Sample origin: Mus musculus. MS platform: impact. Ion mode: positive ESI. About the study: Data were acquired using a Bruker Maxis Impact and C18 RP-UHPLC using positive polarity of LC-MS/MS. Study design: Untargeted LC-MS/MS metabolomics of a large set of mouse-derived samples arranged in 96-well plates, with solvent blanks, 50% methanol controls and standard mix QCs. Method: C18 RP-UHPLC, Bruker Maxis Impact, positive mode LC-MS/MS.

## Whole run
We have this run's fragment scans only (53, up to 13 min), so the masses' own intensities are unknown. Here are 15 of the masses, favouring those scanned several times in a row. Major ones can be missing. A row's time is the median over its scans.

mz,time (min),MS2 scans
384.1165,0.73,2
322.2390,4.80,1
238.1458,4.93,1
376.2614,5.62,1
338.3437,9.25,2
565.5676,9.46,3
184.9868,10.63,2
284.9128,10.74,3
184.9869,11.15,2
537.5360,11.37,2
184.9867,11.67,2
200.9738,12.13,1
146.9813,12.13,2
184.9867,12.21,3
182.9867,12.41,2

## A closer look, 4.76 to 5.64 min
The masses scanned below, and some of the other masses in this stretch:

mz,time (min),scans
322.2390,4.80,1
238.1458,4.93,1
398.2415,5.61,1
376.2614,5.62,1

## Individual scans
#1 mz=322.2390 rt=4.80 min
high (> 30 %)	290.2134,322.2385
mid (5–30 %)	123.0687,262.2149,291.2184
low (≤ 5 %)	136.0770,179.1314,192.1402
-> Composition C19H32NO3+; not identified further.

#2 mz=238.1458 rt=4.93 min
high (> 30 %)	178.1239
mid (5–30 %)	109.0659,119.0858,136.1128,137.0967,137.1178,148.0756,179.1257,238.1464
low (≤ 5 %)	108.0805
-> Best ion formula, uncertain: C13H20NO3+. A better scan would help confirm this.

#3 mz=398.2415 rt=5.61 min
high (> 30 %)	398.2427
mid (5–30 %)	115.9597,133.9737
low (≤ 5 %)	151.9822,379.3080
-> Composition C21H33N3NaO3+; not identified further. Another ion of the same compound would help confirm this.

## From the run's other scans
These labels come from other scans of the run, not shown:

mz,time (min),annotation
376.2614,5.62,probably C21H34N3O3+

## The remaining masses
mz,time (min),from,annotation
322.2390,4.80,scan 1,probably C19H32NO3+
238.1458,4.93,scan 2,tentatively C13H20NO3+
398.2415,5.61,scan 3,probably C21H33N3NaO3+